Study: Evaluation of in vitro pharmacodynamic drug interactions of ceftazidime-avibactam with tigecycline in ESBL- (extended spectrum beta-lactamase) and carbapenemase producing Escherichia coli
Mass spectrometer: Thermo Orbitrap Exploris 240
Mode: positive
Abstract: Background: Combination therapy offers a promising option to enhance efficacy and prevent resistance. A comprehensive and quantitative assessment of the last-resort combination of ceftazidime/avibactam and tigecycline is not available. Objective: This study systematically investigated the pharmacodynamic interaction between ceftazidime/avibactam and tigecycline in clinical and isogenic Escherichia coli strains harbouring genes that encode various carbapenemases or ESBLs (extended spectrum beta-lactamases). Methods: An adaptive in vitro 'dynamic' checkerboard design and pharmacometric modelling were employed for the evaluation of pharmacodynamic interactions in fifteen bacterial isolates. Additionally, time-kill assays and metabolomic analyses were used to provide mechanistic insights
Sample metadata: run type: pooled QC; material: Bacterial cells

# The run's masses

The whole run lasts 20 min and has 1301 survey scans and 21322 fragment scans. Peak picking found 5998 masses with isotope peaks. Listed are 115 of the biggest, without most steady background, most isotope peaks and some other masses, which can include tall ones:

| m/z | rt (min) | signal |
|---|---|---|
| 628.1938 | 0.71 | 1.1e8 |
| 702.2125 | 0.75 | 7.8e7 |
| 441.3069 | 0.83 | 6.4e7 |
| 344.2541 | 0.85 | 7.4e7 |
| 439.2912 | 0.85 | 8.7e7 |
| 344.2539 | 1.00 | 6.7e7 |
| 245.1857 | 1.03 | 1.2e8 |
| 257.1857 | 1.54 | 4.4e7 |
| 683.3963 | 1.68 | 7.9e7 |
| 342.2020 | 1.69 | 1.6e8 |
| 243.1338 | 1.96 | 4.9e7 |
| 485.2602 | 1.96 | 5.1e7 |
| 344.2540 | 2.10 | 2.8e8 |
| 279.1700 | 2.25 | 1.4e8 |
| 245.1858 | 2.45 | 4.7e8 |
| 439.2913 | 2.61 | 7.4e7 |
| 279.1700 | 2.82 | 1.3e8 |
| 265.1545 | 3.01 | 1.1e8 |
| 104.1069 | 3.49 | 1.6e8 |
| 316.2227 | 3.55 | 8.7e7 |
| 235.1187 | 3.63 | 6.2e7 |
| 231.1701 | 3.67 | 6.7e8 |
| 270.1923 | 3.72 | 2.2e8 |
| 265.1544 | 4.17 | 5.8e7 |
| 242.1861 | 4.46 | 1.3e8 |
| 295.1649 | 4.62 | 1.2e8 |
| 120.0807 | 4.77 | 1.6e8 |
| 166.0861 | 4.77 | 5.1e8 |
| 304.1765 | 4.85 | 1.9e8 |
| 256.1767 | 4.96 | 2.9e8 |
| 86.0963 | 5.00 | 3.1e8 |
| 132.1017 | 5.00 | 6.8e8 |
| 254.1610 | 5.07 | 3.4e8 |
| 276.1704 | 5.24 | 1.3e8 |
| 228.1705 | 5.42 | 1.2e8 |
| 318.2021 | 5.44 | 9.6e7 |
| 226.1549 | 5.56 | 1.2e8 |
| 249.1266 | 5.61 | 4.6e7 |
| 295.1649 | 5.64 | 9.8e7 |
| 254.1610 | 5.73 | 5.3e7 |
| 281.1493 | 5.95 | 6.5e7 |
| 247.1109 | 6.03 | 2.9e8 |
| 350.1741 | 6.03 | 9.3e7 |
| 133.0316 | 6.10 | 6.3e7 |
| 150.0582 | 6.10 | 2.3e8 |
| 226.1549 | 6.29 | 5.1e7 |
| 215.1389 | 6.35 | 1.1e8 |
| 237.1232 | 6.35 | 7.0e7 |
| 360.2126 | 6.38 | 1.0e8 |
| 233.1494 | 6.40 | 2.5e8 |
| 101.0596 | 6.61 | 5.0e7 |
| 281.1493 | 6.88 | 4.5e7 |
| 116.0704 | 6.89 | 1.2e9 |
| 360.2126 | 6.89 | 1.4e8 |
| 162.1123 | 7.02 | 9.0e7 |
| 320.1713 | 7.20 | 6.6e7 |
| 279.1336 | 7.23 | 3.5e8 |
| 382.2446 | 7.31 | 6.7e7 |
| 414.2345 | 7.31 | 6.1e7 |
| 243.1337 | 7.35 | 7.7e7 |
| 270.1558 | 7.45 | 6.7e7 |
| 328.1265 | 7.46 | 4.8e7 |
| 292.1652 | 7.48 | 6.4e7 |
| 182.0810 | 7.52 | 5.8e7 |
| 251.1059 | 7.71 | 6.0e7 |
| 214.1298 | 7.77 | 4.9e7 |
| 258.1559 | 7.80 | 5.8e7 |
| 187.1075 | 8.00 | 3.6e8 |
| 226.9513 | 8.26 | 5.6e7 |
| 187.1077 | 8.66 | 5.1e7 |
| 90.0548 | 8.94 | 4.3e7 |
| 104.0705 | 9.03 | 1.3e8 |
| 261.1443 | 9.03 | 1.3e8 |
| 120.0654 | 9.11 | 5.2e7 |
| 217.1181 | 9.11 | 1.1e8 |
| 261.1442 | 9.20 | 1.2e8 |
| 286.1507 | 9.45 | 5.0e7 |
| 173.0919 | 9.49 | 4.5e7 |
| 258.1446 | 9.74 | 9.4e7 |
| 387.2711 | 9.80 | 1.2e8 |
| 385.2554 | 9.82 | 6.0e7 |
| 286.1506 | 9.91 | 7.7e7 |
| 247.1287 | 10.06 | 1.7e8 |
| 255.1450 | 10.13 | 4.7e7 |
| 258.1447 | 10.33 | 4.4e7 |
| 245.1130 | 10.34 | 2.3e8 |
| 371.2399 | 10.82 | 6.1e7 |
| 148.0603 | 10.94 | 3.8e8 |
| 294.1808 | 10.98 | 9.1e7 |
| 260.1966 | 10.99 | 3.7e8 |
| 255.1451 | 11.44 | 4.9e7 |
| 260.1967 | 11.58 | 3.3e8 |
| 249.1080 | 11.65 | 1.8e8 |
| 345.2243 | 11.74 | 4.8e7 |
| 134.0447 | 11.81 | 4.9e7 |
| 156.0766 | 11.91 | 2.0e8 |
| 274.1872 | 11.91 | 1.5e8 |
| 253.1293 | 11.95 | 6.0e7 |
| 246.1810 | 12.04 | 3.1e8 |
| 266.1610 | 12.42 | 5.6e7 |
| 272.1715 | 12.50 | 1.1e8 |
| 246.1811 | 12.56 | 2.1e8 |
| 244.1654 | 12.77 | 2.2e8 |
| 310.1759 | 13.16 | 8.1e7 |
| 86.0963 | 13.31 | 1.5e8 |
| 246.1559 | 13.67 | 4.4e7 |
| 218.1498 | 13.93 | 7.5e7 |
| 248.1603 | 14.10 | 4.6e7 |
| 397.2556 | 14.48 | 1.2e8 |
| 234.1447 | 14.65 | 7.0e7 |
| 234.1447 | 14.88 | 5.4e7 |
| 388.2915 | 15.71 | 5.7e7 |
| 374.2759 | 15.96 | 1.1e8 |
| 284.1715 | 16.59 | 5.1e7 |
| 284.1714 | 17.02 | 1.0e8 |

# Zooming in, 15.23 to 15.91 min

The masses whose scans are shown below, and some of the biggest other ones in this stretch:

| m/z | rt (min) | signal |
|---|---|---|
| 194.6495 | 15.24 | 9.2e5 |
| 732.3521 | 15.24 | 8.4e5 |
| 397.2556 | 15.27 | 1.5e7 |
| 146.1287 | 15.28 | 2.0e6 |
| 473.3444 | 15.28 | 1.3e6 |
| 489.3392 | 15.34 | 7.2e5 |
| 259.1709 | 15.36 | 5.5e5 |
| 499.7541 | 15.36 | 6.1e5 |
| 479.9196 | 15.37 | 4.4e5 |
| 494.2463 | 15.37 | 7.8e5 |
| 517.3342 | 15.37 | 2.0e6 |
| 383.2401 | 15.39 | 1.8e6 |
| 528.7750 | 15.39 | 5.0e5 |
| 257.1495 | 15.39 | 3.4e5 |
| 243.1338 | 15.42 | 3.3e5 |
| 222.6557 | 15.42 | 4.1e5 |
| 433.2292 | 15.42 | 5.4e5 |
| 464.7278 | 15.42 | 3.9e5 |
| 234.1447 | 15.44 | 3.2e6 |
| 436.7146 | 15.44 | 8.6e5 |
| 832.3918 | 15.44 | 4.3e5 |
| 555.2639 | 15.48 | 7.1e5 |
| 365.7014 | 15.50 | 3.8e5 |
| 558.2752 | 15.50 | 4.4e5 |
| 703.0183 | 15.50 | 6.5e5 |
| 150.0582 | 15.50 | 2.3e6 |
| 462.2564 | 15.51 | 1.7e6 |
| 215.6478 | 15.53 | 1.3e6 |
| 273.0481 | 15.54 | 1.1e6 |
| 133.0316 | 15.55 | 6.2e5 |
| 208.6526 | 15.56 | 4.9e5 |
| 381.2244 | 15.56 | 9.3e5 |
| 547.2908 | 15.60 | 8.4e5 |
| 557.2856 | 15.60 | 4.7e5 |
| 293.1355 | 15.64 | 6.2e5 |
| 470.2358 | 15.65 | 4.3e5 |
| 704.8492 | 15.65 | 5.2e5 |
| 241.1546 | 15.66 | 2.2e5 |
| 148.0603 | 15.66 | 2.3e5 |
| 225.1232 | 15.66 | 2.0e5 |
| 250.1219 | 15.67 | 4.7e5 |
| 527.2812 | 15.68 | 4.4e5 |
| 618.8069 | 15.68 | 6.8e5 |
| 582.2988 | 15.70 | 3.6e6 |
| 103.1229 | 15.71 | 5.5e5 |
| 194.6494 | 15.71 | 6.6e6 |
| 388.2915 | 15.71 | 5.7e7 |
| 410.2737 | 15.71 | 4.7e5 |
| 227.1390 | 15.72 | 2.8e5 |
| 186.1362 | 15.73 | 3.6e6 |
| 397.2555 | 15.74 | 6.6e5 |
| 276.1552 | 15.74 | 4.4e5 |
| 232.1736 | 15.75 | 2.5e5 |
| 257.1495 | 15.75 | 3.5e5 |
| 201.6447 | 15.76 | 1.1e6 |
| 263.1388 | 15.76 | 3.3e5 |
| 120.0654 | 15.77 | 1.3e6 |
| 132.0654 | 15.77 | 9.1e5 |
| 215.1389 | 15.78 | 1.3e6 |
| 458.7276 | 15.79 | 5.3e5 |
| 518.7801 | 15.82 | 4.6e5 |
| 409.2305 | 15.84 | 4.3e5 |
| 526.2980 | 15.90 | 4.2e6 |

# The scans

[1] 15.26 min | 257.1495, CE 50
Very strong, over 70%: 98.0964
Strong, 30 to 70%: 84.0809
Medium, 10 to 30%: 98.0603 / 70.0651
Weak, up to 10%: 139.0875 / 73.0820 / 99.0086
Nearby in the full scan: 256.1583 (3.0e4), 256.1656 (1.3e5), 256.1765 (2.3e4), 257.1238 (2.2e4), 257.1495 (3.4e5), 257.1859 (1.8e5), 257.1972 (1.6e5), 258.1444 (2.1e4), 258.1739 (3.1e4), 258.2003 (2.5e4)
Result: C12H21N2O4+; most likely C12H20N2O4 as [M+H]+. No structure assigned. Confidence 0.74. The spectrum may be mixed.
Chance of each structure for C12H20N2O4 [M+H]+:
CCC(C)C(NC(=O)CN1CCCC1=O)C(=O)O 0.10
CC(C)CC(NC(=O)C1CCCN1C=O)C(=O)O (in silico) 0.06
CCC(C)C(NC(=O)C1CCCN1C=O)C(=O)O (in silico) 0.05
CC(C)CC(NC(=O)CN1CCCC1=O)C(=O)O 0.03
something else 0.76
Assigned peaks:
139.0875: C7H11N2O+
99.0086: C4H3O3+
98.0964: C6H12N+
98.0603: C5H8NO+
84.0809: C5H10N+
70.0651: C4H8N+

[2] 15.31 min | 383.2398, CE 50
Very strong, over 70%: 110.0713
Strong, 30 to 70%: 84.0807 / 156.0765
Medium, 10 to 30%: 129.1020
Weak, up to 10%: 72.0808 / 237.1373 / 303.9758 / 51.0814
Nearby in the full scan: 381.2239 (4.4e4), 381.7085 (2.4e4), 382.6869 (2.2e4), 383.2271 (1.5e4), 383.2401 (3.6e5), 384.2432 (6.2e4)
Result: Tentatively CC(C)C(NC(=O)C(N)CCCCN)C(=O)NC(Cc1cnc[nH]1)C(=O)O or a related isomer (C17H30N6O4, [M+H]+). Confidence 0.61.
Assigned peaks:
156.0765: C6H10N3O2+
129.1020: C6H13N2O+
110.0713: C5H8N3+
84.0807: C5H10N+
72.0808: C4H10N+

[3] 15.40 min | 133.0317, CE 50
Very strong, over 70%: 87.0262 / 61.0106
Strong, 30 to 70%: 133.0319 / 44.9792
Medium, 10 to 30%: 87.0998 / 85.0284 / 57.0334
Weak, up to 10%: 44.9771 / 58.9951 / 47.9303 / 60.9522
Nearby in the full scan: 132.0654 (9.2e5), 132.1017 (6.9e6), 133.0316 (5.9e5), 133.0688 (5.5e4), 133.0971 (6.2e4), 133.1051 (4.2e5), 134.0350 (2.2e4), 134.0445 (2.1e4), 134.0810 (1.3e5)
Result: The ion is C5H9O2S+. Confidence 1.00.
Assigned peaks:
133.0319: C5H9O2S+ precursor
87.0262: C4H7S+ loss of CH2O2
85.0284: C4H5O2+ loss of CH4S
61.0106: C2H5S+ loss of C3H4O2
58.9951: C2H3S+ loss of C3H6O2
57.0334: C3H5O+ loss of C2H4OS
44.9792: CHS+ loss of C4H8O2

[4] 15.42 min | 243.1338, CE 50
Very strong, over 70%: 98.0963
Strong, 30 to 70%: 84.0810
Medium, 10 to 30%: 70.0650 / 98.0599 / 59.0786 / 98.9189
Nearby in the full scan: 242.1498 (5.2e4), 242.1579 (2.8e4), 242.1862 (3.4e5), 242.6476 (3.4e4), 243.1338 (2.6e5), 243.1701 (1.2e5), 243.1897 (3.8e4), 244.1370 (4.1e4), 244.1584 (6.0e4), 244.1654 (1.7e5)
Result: The ion is C11H19N2O4+. Confidence 0.99.
Assigned peaks:
98.0963: C6H12N+
98.0599: C5H8NO+
84.0810: C5H10N+
70.0650: C4H8N+

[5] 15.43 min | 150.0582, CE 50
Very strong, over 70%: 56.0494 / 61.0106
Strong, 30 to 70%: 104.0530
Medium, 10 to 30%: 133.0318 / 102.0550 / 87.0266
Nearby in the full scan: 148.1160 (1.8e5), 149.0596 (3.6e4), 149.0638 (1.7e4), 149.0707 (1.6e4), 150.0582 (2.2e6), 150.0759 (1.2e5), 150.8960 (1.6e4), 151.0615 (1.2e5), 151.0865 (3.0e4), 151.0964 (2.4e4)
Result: Neutral formula C5H11NO2S ([M+H]+); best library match Methionine, SMILES CSCCC(N)C(=O)O.
Assigned peaks:
133.0318: C5H9O2S+ loss of NH3
104.0530: C4H10NS+ loss of CH2O2
102.0550: C4H8NO2+ loss of CH4S
61.0106: C2H5S+ loss of C3H7NO2
56.0494: C3H6N+ loss of C2H6O2S

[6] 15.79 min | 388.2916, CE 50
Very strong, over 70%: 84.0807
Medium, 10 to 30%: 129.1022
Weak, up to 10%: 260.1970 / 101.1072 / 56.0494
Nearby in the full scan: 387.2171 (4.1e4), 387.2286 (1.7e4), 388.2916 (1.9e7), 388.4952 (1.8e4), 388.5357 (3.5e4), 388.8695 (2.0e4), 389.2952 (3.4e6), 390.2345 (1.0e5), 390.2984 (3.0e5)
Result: C18H38N5O4+; most likely C18H37N5O4 as [M+H]+. No structure assigned. Confidence 0.98.
Chance of each structure for C18H37N5O4 [M+H]+:
lysylleucyllysine, CC(C)CC(NC(=O)C(N)CCCCN)C(=O)NC(CCCCN)C(=O)O 0.13
leucyllysyllysine, CC(C)CC(N)C(=O)NC(CCCCN)C(=O)NC(CCCCN)C(=O)O 0.04
lysylisoleucyllysine, CCC(C)C(NC(=O)C(N)CCCCN)C(=O)NC(CCCCN)C(=O)O 0.04
something else 0.79
Assigned peaks:
260.1970: C12H26N3O3+
129.1022: C6H13N2O+
84.0807: C5H10N+

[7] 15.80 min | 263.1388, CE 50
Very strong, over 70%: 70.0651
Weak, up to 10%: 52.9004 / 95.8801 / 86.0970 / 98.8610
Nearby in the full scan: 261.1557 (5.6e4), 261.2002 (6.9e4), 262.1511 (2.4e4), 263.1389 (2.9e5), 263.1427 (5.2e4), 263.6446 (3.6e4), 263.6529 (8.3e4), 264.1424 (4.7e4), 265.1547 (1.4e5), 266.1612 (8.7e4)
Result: C14H19N2O3+; most likely C14H18N2O3 as [M+H]+. No structure assigned. Confidence 0.75.
Assigned peaks:
70.0651: C4H8N+

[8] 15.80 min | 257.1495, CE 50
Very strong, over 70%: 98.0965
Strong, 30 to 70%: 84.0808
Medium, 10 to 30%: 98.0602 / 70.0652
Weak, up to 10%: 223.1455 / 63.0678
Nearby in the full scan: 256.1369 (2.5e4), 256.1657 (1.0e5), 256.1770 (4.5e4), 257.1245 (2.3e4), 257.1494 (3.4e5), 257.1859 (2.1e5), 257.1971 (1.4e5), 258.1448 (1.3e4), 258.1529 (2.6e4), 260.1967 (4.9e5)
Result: C12H21N2O4+; most likely C12H20N2O4 as [M+H]+. No structure assigned. Confidence 0.74. Class: Carboxylic acids and derivatives. The spectrum may be mixed.
Chance of each structure for C12H20N2O4 [M+H]+:
CCC(C)C(NC(=O)CN1CCCC1=O)C(=O)O 0.10
CC(C)CC(NC(=O)C1CCCN1C=O)C(=O)O (in silico) 0.06
CCC(C)C(NC(=O)C1CCCN1C=O)C(=O)O (in silico) 0.05
CC(C)CC(NC(=O)CN1CCCC1=O)C(=O)O 0.03
something else 0.76
Assigned peaks:
98.0965: C6H12N+
98.0602: C5H8NO+
84.0808: C5H10N+
70.0652: C4H8N+

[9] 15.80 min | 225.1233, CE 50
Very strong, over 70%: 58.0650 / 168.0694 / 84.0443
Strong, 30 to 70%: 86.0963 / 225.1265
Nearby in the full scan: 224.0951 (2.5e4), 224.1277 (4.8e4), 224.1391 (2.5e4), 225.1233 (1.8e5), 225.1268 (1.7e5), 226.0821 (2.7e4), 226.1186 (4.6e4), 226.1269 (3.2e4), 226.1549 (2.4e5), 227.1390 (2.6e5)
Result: The ion is C11H17N2O3+. A better scan would help confirm this. Confidence 0.97.
Assigned peaks:
86.0963: C5H12N+
84.0443: C4H6NO+
58.0650: C3H8N+

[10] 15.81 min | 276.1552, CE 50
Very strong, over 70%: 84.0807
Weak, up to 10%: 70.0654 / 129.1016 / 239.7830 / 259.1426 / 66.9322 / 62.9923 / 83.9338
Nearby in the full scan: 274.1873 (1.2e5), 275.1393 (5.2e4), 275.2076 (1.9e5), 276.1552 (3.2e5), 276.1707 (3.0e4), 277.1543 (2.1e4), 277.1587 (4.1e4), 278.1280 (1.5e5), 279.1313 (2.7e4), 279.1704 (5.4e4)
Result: Tentatively lysylglutamic acid, NCCCCC(N)C(=O)NC(CCC(=O)O)C(=O)O or a related isomer (C11H21N3O5, [M+H]+). Confidence 0.51.
Assigned peaks:
129.1016: C6H13N2O+
84.0807: C5H10N+
70.0654: C4H8N+

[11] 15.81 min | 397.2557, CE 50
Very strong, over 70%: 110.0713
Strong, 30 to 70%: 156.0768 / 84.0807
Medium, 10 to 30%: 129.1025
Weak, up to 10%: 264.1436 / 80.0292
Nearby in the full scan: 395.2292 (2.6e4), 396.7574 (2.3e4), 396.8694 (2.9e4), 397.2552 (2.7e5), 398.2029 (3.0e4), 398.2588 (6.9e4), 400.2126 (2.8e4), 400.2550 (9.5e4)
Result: Tentatively CC(C)CC(NC(=O)C(N)CCCCN)C(=O)NC(Cc1cnc[nH]1)C(=O)O or a related isomer (C18H32N6O4, [M+H]+). Confidence 0.52.
Chance of each structure for C18H32N6O4 [M+H]+:
CC(C)CC(NC(=O)C(N)CCCCN)C(=O)NC(Cc1cnc[nH]1)C(=O)O 0.08
CCC(C)C(NC(=O)C(N)CCCCN)C(=O)NC(Cc1cnc[nH]1)C(=O)O 0.08
something else 0.84
Assigned peaks:
156.0768: C6H10N3O2+
129.1025: C6H13N2O+
110.0713: C5H8N3+
84.0807: C5H10N+

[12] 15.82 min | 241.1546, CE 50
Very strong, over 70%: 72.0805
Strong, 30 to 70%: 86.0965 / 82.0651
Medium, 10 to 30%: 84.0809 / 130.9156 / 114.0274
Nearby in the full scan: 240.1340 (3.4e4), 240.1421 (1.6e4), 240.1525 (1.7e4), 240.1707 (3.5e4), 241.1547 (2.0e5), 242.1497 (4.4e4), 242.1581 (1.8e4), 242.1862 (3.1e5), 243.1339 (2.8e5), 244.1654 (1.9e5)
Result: C12H21N2O3+; most likely C12H20N2O3 as [M+H]+. No structure assigned. Confidence 0.75.
Assigned peaks:
86.0965: C5H12N+
84.0809: C5H10N+
82.0651: C5H8N+
72.0805: C4H10N+

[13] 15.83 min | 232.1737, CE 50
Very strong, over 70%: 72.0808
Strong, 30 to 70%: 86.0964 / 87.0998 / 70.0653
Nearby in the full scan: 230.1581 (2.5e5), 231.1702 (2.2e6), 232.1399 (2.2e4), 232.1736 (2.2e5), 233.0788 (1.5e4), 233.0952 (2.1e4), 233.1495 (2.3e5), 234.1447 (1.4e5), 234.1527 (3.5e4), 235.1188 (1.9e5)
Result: Tentatively ValylIsoleucine, CCC(C)C(NC(=O)C(N)C(C)C)C(=O)O or a related isomer (C11H22N2O3, [M+H]+). Confidence 0.51. Class: Carboxylic acids and derivatives. What was isolated is the M+1 isotope of that ion.

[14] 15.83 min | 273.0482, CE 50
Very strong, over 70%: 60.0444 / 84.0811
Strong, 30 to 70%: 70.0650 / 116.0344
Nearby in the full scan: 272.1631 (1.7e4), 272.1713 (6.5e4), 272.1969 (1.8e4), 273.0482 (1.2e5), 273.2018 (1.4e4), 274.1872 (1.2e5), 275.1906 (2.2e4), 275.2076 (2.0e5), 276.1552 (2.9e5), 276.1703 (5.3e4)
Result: C6H14N2O8P+; most likely C6H13N2O8P as [M+H]+. No structure assigned. Confidence 0.93. Class: Carboxylic acids and derivatives. A better scan would help confirm this.
Chance of each structure for C6H13N2O8P [M+H]+:
NC(CO)C(=O)NC(COP(=O)(O)O)C(=O)O (in silico) 0.12
NC(COP(=O)(O)O)C(=O)NC(CO)C(=O)O (in silico) 0.06
something else 0.82
Assigned peaks:
116.0344: C4H6NO3+
84.0811: C5H10N+
70.0650: C4H8N+
60.0444: C2H6NO+

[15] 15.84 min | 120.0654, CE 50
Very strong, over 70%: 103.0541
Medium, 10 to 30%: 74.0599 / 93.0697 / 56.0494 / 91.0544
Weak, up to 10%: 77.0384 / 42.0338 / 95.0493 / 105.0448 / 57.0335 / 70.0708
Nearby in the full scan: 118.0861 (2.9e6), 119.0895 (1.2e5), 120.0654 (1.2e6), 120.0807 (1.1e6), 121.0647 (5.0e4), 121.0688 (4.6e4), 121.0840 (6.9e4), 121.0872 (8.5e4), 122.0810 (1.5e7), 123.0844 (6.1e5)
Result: The ion is C4H10NO3+.

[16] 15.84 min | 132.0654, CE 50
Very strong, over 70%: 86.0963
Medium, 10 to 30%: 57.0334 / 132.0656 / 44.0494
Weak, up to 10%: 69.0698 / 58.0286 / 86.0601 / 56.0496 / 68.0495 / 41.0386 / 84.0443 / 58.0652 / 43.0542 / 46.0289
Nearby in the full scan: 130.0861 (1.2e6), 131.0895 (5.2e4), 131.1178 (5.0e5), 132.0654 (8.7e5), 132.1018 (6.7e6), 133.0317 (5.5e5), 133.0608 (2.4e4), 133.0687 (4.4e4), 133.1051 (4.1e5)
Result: The ion is C5H10NO3+. Some main peaks are unassigned, so the spectrum may be mixed. The spectrum may be mixed.

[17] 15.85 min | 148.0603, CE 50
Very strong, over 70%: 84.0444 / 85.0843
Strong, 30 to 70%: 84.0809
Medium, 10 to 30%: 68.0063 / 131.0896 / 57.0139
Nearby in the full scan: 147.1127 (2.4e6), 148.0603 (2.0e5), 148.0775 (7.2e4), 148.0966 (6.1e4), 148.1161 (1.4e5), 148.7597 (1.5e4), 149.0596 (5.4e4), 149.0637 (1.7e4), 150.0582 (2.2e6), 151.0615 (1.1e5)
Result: The ion is C5H10NO4+. Possibly formed in the source. Some main peaks are unassigned, so the spectrum may be mixed. The spectrum may be mixed.

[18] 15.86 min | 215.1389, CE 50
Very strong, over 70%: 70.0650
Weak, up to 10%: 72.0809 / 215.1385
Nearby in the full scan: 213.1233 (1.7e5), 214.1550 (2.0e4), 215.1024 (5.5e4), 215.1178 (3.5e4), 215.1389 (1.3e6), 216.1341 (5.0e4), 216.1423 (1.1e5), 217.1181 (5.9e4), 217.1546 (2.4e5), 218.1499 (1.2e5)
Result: [M+H]+ of C10H18N2O3; probably H-Pro-Val-OH, CC(C)C(NC(=O)C1CCCN1)C(=O)O or a near isomer. Confidence 0.78.
Assigned peaks:
215.1385: C10H19N2O3+ precursor
70.0650: C4H8N+

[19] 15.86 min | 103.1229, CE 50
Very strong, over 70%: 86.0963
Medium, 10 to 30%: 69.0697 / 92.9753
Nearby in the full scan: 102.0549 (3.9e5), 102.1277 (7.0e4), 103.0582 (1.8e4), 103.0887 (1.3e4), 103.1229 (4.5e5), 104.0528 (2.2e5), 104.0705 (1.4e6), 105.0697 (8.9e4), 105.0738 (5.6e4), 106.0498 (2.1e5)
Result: C5H15N2+; most likely C5H14N2 as [M+H]+. No structure assigned. Confidence 0.95.
Chance of each structure for C5H14N2 [M+H]+:
Cadaverine, NCCCCCN 0.08
Dimethylaminopropylamine, CN(C)CCCN 0.05
N-Isopropylethylenediamine, CC(C)NCCN 0.04
N'-methyl-N'-propan-2-ylmethanediamine, CC(C)N(C)CN 0.04
2-methylbutane-1,1-diamine, CCC(C)C(N)N 0.03
something else 0.76
Assigned peaks:
86.0963: C5H12N+ loss of NH3

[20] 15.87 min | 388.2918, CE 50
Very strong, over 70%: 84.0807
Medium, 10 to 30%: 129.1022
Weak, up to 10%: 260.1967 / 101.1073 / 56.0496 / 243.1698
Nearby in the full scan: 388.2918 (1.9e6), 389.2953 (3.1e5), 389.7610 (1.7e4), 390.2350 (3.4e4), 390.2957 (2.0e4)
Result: C18H38N5O4+; most likely C18H37N5O4 as [M+H]+. No structure assigned. Confidence 0.98.
Chance of each structure for C18H37N5O4 [M+H]+:
lysylleucyllysine, CC(C)CC(NC(=O)C(N)CCCCN)C(=O)NC(CCCCN)C(=O)O 0.13
leucyllysyllysine, CC(C)CC(N)C(=O)NC(CCCCN)C(=O)NC(CCCCN)C(=O)O 0.04
lysylisoleucyllysine, CCC(C)C(NC(=O)C(N)CCCCN)C(=O)NC(CCCCN)C(=O)O 0.04
something else 0.79
Assigned peaks:
129.1022: C6H13N2O+
84.0807: C5H10N+

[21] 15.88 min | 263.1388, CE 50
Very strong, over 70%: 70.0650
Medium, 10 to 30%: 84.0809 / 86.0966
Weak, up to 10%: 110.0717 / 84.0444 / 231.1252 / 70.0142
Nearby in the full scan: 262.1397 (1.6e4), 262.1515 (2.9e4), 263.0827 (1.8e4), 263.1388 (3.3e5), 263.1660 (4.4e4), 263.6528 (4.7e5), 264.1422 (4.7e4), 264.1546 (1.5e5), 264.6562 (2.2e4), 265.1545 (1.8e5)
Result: The ion is C14H19N2O3+. Confidence 0.99.
Assigned peaks:
86.0966: C5H12N+
84.0809: C5H10N+
84.0444: C4H6NO+
70.0650: C4H8N+

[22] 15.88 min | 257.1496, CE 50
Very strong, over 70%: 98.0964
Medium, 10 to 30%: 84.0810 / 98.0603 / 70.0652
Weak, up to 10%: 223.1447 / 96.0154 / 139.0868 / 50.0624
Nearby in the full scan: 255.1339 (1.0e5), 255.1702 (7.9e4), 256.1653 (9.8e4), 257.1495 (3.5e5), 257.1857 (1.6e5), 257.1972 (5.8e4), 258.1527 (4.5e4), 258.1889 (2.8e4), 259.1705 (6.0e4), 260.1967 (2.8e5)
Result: C12H21N2O4+; most likely C12H20N2O4 as [M+H]+. No structure assigned. Confidence 0.74. Class: Carboxylic acids and derivatives.
Chance of each structure for C12H20N2O4 [M+H]+:
CCC(C)C(NC(=O)CN1CCCC1=O)C(=O)O 0.10
CC(C)CC(NC(=O)C1CCCN1C=O)C(=O)O (in silico) 0.06
CCC(C)C(NC(=O)C1CCCN1C=O)C(=O)O (in silico) 0.05
CC(C)CC(NC(=O)CN1CCCC1=O)C(=O)O 0.03
something else 0.76
Assigned peaks:
139.0868: C7H11N2O+
98.0964: C6H12N+
98.0603: C5H8NO+
84.0810: C5H10N+
70.0652: C4H8N+

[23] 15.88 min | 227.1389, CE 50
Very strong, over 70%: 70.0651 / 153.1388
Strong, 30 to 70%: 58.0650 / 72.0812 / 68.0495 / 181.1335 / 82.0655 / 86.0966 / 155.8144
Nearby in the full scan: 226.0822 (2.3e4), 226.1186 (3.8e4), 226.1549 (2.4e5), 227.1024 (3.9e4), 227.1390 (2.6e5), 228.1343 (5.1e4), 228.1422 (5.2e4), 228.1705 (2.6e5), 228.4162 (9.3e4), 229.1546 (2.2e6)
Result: C11H19N2O3+; most likely C11H18N2O3 as [M+H]+. No structure assigned. Confidence 0.98.
Chance of each structure for C11H18N2O3 [M+H]+:
cyclo(L-Leu-L-4-Hyp), CC(C)CC1NC(=O)C2CC(O)CN2C1=O 0.12
CC(C)CC1NC(=O)C2C(O)CCN2C1=O 0.10
CCC(C)C1NC(=O)C2C(O)CCN2C1=O 0.07
CCC(C)C1NC(=O)C2CCC(O)N2C1=O 0.04
Staphyloamide A, CCC(C)C1NC(=O)C2(O)CCCN2C1=O 0.04
something else 0.63
Assigned peaks:
181.1335: C10H17N2O+ loss of CH2O2
153.1388: C9H17N2+ loss of C2H2O3
86.0966: C5H12N+
82.0655: C5H8N+
72.0812: C4H10N+
70.0651: C4H8N+
68.0495: C4H6N+
58.0650: C3H8N+

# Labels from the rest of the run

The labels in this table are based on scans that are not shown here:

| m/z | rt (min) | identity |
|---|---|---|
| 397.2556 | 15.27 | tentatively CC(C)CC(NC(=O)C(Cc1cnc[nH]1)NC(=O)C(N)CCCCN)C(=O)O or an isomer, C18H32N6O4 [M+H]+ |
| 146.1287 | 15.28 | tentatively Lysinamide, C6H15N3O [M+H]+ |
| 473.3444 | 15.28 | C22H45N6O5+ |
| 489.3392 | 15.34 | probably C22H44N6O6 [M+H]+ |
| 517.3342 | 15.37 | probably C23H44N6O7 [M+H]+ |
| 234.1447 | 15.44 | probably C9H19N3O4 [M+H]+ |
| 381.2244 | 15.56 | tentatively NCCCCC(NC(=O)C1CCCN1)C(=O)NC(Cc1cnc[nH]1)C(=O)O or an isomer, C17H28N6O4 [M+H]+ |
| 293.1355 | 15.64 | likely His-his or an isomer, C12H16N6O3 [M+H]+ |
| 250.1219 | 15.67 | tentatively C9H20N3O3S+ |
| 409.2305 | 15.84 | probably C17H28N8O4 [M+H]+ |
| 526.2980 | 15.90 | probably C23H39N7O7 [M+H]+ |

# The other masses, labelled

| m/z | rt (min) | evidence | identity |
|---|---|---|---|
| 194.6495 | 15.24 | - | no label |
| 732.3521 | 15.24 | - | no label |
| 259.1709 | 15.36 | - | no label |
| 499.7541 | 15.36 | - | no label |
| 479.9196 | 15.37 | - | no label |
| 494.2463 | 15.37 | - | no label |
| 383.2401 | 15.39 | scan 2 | tentatively CC(C)C(NC(=O)C(N)CCCCN)C(=O)NC(Cc1cnc[nH]1)C(=O)O or an isomer, C17H30N6O4 [M+H]+ |
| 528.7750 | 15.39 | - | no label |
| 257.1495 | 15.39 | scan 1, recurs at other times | probably C12H20N2O4 [M+H]+ (the spectrum may be mixed) (perhaps background, or a peak's tail) |
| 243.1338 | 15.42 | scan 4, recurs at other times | C11H19N2O4+ (perhaps background, or a peak's tail) |
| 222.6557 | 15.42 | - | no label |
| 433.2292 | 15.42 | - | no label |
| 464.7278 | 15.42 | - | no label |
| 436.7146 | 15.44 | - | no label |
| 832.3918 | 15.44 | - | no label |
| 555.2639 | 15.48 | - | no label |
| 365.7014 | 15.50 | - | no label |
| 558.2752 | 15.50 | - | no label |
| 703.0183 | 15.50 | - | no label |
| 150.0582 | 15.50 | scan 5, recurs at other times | putatively Methionine, C5H11NO2S [M+H]+ (perhaps background, or a peak's tail) |
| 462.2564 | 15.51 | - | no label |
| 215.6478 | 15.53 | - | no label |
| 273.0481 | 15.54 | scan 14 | probably C6H13N2O8P [M+H]+ |
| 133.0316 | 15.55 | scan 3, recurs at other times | C5H9O2S+ (perhaps background, or a peak's tail) |
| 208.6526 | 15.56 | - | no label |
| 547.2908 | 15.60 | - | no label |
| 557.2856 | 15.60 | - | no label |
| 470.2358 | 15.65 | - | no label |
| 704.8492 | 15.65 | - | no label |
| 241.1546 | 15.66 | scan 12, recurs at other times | probably C12H20N2O3 [M+H]+ (perhaps background, or a peak's tail) |
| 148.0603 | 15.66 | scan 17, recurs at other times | probably C5H10NO4+ (the spectrum may be mixed) (perhaps background, or a peak's tail) |
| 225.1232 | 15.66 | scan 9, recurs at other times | probably C11H17N2O3+ (perhaps background, or a peak's tail) |
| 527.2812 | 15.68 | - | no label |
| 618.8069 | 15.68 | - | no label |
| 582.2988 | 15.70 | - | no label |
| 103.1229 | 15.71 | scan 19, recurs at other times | probably C5H14N2 [M+H]+ (perhaps background, or a peak's tail) |
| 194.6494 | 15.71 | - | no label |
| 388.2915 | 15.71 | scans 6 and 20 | probably C18H37N5O4 [M+H]+ |
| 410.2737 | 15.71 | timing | probably [M+Na]+ of the molecule that gives 388.2915 (C18H37N5O4) |
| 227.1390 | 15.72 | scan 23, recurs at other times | probably C11H18N2O3 [M+H]+ (perhaps background, or a peak's tail) |
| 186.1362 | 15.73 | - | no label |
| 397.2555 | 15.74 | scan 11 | tentatively CC(C)CC(NC(=O)C(N)CCCCN)C(=O)NC(Cc1cnc[nH]1)C(=O)O or an isomer, C18H32N6O4 [M+H]+ |
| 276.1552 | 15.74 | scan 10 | tentatively lysylglutamic acid or an isomer, C11H21N3O5 [M+H]+ |
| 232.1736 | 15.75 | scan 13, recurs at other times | perhaps an isotope peak of C11H23N2O3+ (perhaps background, or a peak's tail) |
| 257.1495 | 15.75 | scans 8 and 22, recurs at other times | probably C12H20N2O4 [M+H]+ (the spectrum may be mixed) (perhaps background, or a peak's tail) |
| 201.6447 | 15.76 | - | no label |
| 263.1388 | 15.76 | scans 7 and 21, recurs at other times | probably C14H18N2O3 [M+H]+ (perhaps background, or a peak's tail) |
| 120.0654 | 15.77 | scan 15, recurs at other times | probably C4H10NO3+ (perhaps background, or a peak's tail) |
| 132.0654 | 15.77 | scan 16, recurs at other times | probably C5H10NO3+ (the spectrum may be mixed) (perhaps background, or a peak's tail) |
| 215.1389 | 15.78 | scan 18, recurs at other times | likely H-Pro-Val-OH or an isomer, C10H18N2O3 [M+H]+ (perhaps background, or a peak's tail) |
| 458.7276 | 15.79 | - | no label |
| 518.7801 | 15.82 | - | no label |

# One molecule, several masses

- At 15.71 min, 2 masses probably come from one molecule, C18H37N5O4: 388.2915 [M+H]+ and 410.2737 [M+Na]+.